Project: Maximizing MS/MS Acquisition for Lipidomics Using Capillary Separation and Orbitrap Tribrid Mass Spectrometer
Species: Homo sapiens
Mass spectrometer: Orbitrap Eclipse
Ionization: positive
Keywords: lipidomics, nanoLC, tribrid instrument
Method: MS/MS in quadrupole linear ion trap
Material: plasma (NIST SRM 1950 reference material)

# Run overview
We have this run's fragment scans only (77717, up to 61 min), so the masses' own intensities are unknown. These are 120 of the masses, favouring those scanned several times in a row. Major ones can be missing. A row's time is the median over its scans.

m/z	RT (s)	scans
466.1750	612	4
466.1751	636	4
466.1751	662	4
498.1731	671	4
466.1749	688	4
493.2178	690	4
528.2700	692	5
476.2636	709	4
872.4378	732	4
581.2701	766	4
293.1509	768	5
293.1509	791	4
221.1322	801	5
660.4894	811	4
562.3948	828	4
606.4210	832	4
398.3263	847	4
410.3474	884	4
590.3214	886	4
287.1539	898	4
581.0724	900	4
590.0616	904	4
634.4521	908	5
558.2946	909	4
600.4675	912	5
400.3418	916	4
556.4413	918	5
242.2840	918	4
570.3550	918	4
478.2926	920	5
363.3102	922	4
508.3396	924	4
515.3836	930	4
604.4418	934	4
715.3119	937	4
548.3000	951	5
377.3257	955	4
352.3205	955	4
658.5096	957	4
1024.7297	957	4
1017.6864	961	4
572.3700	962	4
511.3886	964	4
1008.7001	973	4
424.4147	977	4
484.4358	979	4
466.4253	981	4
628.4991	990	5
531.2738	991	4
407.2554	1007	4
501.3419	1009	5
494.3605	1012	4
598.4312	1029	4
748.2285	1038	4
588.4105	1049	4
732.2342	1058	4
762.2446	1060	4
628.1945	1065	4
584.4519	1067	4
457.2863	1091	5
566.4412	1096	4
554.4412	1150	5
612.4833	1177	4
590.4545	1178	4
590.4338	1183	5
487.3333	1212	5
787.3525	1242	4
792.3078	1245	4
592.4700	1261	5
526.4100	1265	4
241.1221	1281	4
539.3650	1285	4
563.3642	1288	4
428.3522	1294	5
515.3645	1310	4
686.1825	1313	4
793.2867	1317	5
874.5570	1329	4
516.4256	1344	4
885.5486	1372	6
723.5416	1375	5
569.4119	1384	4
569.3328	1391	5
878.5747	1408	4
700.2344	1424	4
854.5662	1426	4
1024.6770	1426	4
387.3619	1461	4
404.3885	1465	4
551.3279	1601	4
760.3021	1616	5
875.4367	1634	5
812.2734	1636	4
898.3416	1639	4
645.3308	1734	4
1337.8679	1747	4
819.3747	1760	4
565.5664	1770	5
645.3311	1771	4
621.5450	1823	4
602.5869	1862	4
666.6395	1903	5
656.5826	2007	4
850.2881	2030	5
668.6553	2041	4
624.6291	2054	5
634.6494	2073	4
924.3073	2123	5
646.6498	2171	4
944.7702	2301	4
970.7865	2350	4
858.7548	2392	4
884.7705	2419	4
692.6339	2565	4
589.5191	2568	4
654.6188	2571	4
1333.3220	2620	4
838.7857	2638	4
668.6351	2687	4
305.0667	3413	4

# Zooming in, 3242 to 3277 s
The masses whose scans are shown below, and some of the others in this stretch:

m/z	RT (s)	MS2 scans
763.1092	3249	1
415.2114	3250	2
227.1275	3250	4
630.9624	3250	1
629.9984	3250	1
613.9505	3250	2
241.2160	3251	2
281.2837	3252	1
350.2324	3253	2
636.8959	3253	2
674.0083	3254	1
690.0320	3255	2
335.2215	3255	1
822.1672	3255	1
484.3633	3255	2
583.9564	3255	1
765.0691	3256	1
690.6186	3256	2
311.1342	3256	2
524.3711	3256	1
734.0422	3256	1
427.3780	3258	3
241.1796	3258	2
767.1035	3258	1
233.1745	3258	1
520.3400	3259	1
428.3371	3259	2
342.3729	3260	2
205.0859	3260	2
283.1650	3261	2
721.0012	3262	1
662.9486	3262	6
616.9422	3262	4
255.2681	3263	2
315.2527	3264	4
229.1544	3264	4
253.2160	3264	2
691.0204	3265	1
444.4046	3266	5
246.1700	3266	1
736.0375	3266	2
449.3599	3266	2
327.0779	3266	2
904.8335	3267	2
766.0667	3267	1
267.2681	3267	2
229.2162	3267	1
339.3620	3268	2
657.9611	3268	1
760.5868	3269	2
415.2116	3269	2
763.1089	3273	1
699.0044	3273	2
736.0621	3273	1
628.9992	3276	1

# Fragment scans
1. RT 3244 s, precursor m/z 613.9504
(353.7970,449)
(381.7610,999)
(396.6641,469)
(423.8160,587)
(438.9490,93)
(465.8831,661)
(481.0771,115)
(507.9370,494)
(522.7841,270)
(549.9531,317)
Likely inorganic or metal-containing ion. (p = 0.65)

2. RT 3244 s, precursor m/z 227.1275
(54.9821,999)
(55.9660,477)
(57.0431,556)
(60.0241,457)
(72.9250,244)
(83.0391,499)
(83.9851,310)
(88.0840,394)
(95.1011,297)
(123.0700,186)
Ion formula C12H19O4+; adduct and structure open. A better scan would help confirm this. Much of the strong signal is not assigned to this ion.

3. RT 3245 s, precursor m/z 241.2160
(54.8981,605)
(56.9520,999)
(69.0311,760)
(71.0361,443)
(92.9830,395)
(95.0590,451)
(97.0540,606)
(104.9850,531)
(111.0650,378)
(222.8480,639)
No confident formula. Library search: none.

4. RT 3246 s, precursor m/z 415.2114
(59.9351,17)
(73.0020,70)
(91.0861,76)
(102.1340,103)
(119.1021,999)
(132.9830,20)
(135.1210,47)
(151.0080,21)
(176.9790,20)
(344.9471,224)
Best ion formula, uncertain: C24H31O6+. A better scan would help confirm this. Much of the strong signal is not assigned to this ion.

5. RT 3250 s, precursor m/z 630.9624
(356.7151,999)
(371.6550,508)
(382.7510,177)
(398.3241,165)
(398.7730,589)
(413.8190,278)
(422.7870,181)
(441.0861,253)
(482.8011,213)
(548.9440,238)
Likely inorganic or metal-containing ion. (p = 0.65)

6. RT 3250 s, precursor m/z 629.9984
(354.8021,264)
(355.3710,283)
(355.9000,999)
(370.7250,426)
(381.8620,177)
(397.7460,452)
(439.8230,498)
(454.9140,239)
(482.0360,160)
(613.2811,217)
Likely inorganic or metal-containing ion. (p = 0.65)

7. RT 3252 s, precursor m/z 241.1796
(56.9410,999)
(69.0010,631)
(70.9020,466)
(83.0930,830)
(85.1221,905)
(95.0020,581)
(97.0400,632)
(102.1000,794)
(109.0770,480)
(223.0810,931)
No confident formula. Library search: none.

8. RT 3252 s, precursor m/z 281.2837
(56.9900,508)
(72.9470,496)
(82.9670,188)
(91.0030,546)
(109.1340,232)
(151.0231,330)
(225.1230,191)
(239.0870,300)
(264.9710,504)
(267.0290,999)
No confident formula. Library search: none.

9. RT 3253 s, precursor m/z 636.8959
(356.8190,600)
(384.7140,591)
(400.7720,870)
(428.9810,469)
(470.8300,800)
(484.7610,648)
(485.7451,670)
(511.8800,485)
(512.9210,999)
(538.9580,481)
Likely inorganic or metal-containing ion. (p = 0.65)

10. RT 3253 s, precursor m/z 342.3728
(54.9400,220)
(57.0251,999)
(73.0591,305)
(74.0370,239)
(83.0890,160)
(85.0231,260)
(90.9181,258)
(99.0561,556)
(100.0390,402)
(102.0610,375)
No confident formula. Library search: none.

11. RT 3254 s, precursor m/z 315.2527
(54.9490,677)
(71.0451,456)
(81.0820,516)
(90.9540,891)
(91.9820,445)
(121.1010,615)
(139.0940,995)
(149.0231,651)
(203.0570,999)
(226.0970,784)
No confident formula. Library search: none.

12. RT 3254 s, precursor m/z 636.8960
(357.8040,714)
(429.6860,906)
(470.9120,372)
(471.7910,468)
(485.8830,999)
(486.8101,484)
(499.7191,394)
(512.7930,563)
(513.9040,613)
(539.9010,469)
Likely inorganic or metal-containing ion. (p = 0.65)

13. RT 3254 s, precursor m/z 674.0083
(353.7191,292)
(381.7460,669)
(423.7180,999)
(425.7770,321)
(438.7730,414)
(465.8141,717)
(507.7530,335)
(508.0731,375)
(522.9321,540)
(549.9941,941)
Likely inorganic or metal-containing ion. (p = 0.65)

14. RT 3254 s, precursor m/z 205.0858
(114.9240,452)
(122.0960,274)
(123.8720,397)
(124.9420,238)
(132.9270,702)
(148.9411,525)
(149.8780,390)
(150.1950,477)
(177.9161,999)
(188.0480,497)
Best ion formula, uncertain: C12H13O3+. Much of the strong signal is not assigned to this ion.

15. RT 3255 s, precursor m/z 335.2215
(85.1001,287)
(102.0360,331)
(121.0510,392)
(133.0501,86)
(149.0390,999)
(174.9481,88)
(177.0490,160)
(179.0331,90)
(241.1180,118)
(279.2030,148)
Ion formula C20H31O4+; adduct and structure open. (p = 0.92).
Fragment ions:
179.0331 C9H7O4+ loss of C11H24
133.0501 C5H9O4+
85.1001 C6H13+

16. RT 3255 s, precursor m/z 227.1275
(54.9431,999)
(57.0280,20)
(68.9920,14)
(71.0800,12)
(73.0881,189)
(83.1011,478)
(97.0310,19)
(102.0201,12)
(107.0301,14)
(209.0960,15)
Ion formula C12H19O4+; adduct and structure open. A better scan would help confirm this. Much of the strong signal is not assigned to this ion.

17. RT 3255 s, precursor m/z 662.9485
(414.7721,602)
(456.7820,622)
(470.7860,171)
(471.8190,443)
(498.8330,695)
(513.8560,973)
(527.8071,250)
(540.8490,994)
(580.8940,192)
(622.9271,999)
Likely inorganic or metal-containing ion. (p = 0.65)

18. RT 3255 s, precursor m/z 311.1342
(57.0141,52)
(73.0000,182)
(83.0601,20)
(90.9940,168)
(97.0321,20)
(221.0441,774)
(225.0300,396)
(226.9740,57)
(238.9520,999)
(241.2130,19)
Likely siloxane background ion. A better scan would help confirm this. (p = 0.93)

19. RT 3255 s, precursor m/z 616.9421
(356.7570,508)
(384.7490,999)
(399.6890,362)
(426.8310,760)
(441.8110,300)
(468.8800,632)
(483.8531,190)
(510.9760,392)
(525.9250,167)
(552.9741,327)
Likely inorganic or metal-containing ion. (p = 0.65)

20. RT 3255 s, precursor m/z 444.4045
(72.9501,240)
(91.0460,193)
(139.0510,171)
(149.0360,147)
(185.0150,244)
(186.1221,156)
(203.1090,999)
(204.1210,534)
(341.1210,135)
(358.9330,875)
Ion formula C26H54NO4+; adduct and structure open. A better scan would help confirm this. Much of the strong signal is not assigned to this ion.

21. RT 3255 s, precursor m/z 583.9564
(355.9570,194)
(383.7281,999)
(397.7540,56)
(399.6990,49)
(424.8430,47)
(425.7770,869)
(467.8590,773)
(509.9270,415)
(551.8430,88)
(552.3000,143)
Likely inorganic or metal-containing ion. (p = 0.65)

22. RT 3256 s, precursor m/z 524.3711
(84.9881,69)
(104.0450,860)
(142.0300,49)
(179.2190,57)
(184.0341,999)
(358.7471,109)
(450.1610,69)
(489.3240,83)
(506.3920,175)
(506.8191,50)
Ion formula C26H55NO7P+; adduct and structure open. A better scan would help confirm this. Much of the strong signal is not assigned to this ion.

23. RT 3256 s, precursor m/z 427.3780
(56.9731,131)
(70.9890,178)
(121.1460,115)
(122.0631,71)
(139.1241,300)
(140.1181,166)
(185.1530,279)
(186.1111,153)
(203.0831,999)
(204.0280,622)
Ion formula C26H51O4+; adduct and structure open. A better scan would help confirm this. Much of the strong signal is not assigned to this ion.

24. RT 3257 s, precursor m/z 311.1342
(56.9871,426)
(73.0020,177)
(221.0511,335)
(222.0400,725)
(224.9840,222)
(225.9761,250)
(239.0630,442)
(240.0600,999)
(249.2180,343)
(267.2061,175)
Likely siloxane background ion. A better scan would help confirm this. (p = 0.93)

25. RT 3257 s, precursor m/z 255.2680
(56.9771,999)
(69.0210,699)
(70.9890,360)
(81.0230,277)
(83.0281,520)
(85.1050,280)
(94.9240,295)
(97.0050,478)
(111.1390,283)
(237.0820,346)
No confident formula. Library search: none.

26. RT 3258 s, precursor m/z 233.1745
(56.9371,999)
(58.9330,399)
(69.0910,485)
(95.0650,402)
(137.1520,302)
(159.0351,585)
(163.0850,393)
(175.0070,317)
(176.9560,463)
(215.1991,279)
Best ion formula, uncertain: C12H25O4+. A better scan would help confirm this. Much of the strong signal is not assigned to this ion.

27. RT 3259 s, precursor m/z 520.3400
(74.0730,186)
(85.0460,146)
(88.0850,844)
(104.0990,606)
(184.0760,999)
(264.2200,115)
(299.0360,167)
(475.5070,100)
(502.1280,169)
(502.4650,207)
A weak lead: LPC 18:2, C26H50NO7P, [M+H]+. Much of the strong signal is not assigned to this ion.

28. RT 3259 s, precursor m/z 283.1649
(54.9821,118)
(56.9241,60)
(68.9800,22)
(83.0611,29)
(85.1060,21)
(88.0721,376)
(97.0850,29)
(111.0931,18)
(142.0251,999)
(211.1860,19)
Best ion formula, uncertain: C14H23N2O4+. A better scan would help confirm this. (p = 0.73).
Fragment ions:
142.0251 C6H6O4+•
Chance of each structure for C7H11NO2 [2M+H]+:
1-morpholin-4-ylprop-2-en-1-one, C=CC(=O)N1CCOCC1, p=0.24
other, p=0.76

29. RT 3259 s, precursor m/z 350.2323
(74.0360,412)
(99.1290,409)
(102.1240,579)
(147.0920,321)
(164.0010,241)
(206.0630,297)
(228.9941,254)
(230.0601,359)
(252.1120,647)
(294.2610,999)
Best ion formula, uncertain: C20H32NO4+. Much of the strong signal is not assigned to this ion.

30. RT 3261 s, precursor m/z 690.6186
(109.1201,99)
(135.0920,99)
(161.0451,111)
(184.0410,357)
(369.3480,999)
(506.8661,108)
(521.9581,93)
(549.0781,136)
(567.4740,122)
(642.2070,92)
[M+NH4]+ of CE 20:4, C47H76O2 (rule-based lipid annotation). The chain is known only by its carbons and double bonds.

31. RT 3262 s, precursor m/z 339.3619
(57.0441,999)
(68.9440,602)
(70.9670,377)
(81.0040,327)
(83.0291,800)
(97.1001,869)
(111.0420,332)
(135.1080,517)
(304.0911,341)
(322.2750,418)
No confident formula. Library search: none.

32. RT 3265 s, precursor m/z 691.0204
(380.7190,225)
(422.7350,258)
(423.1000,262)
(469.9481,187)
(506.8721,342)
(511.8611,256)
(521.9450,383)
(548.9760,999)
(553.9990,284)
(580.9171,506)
Likely inorganic or metal-containing ion. (p = 0.65)

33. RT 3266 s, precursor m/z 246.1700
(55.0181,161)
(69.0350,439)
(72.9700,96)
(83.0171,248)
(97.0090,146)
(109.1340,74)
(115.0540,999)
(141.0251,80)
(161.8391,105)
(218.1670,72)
Ion formula C12H24NO4+; adduct and structure open. (p = 0.92).
Fragment ions:
115.0540 C9H7+
55.0181 C3H3O+ loss of C9H21NO3

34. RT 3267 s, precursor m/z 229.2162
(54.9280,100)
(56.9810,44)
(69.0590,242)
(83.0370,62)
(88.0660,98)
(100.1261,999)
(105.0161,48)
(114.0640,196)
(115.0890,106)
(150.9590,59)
Best ion formula, uncertain: C14H29O2+.

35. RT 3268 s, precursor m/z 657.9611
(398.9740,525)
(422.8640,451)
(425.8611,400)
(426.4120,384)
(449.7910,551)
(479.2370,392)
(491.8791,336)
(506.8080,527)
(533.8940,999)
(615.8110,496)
Likely inorganic or metal-containing ion. (p = 0.65)

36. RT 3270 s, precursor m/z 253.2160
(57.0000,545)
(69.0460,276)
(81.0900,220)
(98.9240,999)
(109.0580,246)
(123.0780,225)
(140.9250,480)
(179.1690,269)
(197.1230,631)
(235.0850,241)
Best ion formula, uncertain: C16H29O2+. A better scan would help confirm this. Much of the strong signal is not assigned to this ion.

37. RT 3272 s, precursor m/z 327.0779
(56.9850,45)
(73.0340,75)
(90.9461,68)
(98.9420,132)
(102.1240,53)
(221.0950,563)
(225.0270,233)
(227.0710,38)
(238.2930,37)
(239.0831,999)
Candidate ion formulas, none certain: C18H16O4P+, score 0.32. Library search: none.

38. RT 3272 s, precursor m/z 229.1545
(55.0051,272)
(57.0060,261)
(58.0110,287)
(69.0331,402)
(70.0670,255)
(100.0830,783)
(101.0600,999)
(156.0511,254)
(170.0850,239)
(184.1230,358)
Best ion formula, uncertain: C11H21N2O3+. Much of the strong signal is not assigned to this ion.

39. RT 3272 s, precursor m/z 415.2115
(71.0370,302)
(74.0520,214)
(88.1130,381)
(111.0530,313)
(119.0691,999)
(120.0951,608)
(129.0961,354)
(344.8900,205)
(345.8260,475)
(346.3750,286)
Best ion formula, uncertain: C24H31O6+. Much of the strong signal is not assigned to this ion.

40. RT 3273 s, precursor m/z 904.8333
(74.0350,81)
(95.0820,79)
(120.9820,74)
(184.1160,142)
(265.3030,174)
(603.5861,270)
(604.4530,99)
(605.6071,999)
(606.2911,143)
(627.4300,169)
Best ion formula, uncertain: C57H110NO6+. (p = 0.81) Likely class: Glycerolipids.

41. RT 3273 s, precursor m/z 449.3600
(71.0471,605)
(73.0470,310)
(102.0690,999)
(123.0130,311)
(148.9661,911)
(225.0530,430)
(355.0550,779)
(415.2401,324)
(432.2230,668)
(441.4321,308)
Ion formula C26H50NaO4+; adduct and structure open. Another ion of the same compound would help confirm this. Much of the strong signal is not assigned to this ion.

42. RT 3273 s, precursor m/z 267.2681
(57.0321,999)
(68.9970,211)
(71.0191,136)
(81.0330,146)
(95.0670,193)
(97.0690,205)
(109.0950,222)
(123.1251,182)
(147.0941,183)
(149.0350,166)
Best ion formula, uncertain: C18H35O+. Much of the strong signal is not assigned to this ion.

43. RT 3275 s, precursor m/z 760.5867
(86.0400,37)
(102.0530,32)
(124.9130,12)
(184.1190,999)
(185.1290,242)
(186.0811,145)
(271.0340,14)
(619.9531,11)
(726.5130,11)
Best ion formula, uncertain: C42H83NO8P+. A better scan would help confirm this. Much of the strong signal is not assigned to this ion.

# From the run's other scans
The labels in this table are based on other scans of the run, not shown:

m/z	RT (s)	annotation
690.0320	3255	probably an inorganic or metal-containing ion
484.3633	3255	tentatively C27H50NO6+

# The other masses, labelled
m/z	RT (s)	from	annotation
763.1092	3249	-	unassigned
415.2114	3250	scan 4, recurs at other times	tentatively C24H31O6+ (the spectrum may be mixed) (perhaps background, or a peak's tail)
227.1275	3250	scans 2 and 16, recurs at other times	probably C12H19O4+ (the spectrum may be mixed) (perhaps background, or a peak's tail)
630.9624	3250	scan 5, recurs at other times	probably an inorganic or metal-containing ion (perhaps background, or a peak's tail)
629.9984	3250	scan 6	probably an inorganic or metal-containing ion
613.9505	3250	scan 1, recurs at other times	probably an inorganic or metal-containing ion (perhaps background, or a peak's tail)
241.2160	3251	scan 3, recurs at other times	unassigned (perhaps background, or a peak's tail)
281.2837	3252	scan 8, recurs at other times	unassigned (perhaps background, or a peak's tail)
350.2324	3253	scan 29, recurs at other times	tentatively C20H32NO4+ (the spectrum may be mixed) (perhaps background, or a peak's tail)
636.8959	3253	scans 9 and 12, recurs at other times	probably an inorganic or metal-containing ion (perhaps background, or a peak's tail)
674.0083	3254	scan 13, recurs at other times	probably an inorganic or metal-containing ion (perhaps background, or a peak's tail)
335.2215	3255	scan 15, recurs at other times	C20H31O4+ (perhaps background, or a peak's tail)
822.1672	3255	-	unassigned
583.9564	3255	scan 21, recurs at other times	probably an inorganic or metal-containing ion (perhaps background, or a peak's tail)
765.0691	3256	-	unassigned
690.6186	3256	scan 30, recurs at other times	CE 20:4, C47H76O2 [M+NH4]+ (perhaps background, or a peak's tail)
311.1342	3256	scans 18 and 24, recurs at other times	probably a siloxane background ion (perhaps background, or a peak's tail)
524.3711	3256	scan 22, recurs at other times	probably C26H55NO7P+ (the spectrum may be mixed) (perhaps background, or a peak's tail)
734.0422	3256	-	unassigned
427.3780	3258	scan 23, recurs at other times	probably C26H51O4+ (the spectrum may be mixed) (perhaps background, or a peak's tail)
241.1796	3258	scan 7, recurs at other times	unassigned (perhaps background, or a peak's tail)
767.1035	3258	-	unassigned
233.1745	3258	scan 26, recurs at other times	tentatively C12H25O4+ (the spectrum may be mixed) (perhaps background, or a peak's tail)
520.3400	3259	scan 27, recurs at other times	tentatively LPC 18:2, C26H50NO7P [M+H]+ (the spectrum may be mixed) (perhaps background, or a peak's tail)
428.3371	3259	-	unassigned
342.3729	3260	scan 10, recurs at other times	unassigned (perhaps background, or a peak's tail)
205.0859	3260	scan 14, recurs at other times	tentatively C12H13O3+ (the spectrum may be mixed) (perhaps background, or a peak's tail)
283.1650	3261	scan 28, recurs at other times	tentatively C14H23N2O4+ (perhaps background, or a peak's tail)
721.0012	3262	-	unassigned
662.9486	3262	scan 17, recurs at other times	probably an inorganic or metal-containing ion (perhaps background, or a peak's tail)
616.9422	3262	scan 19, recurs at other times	probably an inorganic or metal-containing ion (perhaps background, or a peak's tail)
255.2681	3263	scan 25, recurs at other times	unassigned (perhaps background, or a peak's tail)
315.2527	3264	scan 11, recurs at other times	unassigned (perhaps background, or a peak's tail)
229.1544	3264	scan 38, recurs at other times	tentatively C11H21N2O3+ (the spectrum may be mixed) (perhaps background, or a peak's tail)
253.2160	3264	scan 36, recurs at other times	tentatively C16H29O2+ (the spectrum may be mixed) (perhaps background, or a peak's tail)
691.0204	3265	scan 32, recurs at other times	probably an inorganic or metal-containing ion (perhaps background, or a peak's tail)
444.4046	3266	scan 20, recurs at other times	probably C26H54NO4+ (the spectrum may be mixed) (perhaps background, or a peak's tail)
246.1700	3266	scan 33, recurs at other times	C12H24NO4+ (perhaps background, or a peak's tail)
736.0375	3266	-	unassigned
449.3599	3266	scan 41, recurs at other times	probably C26H50NaO4+ (the spectrum may be mixed) (perhaps background, or a peak's tail)
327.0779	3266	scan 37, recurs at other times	unassigned (perhaps background, or a peak's tail)
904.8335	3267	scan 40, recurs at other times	tentatively C57H110NO6+ (perhaps background, or a peak's tail)
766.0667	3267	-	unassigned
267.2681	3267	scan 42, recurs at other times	tentatively C18H35O+ (the spectrum may be mixed) (perhaps background, or a peak's tail)
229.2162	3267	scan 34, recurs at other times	tentatively C14H29O2+ (perhaps background, or a peak's tail)
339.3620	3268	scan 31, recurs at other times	unassigned (perhaps background, or a peak's tail)
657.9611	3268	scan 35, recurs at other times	probably an inorganic or metal-containing ion (perhaps background, or a peak's tail)
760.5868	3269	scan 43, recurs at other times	tentatively C42H83NO8P+ (the spectrum may be mixed) (perhaps background, or a peak's tail)
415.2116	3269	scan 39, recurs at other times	tentatively C24H31O6+ (the spectrum may be mixed) (perhaps background, or a peak's tail)
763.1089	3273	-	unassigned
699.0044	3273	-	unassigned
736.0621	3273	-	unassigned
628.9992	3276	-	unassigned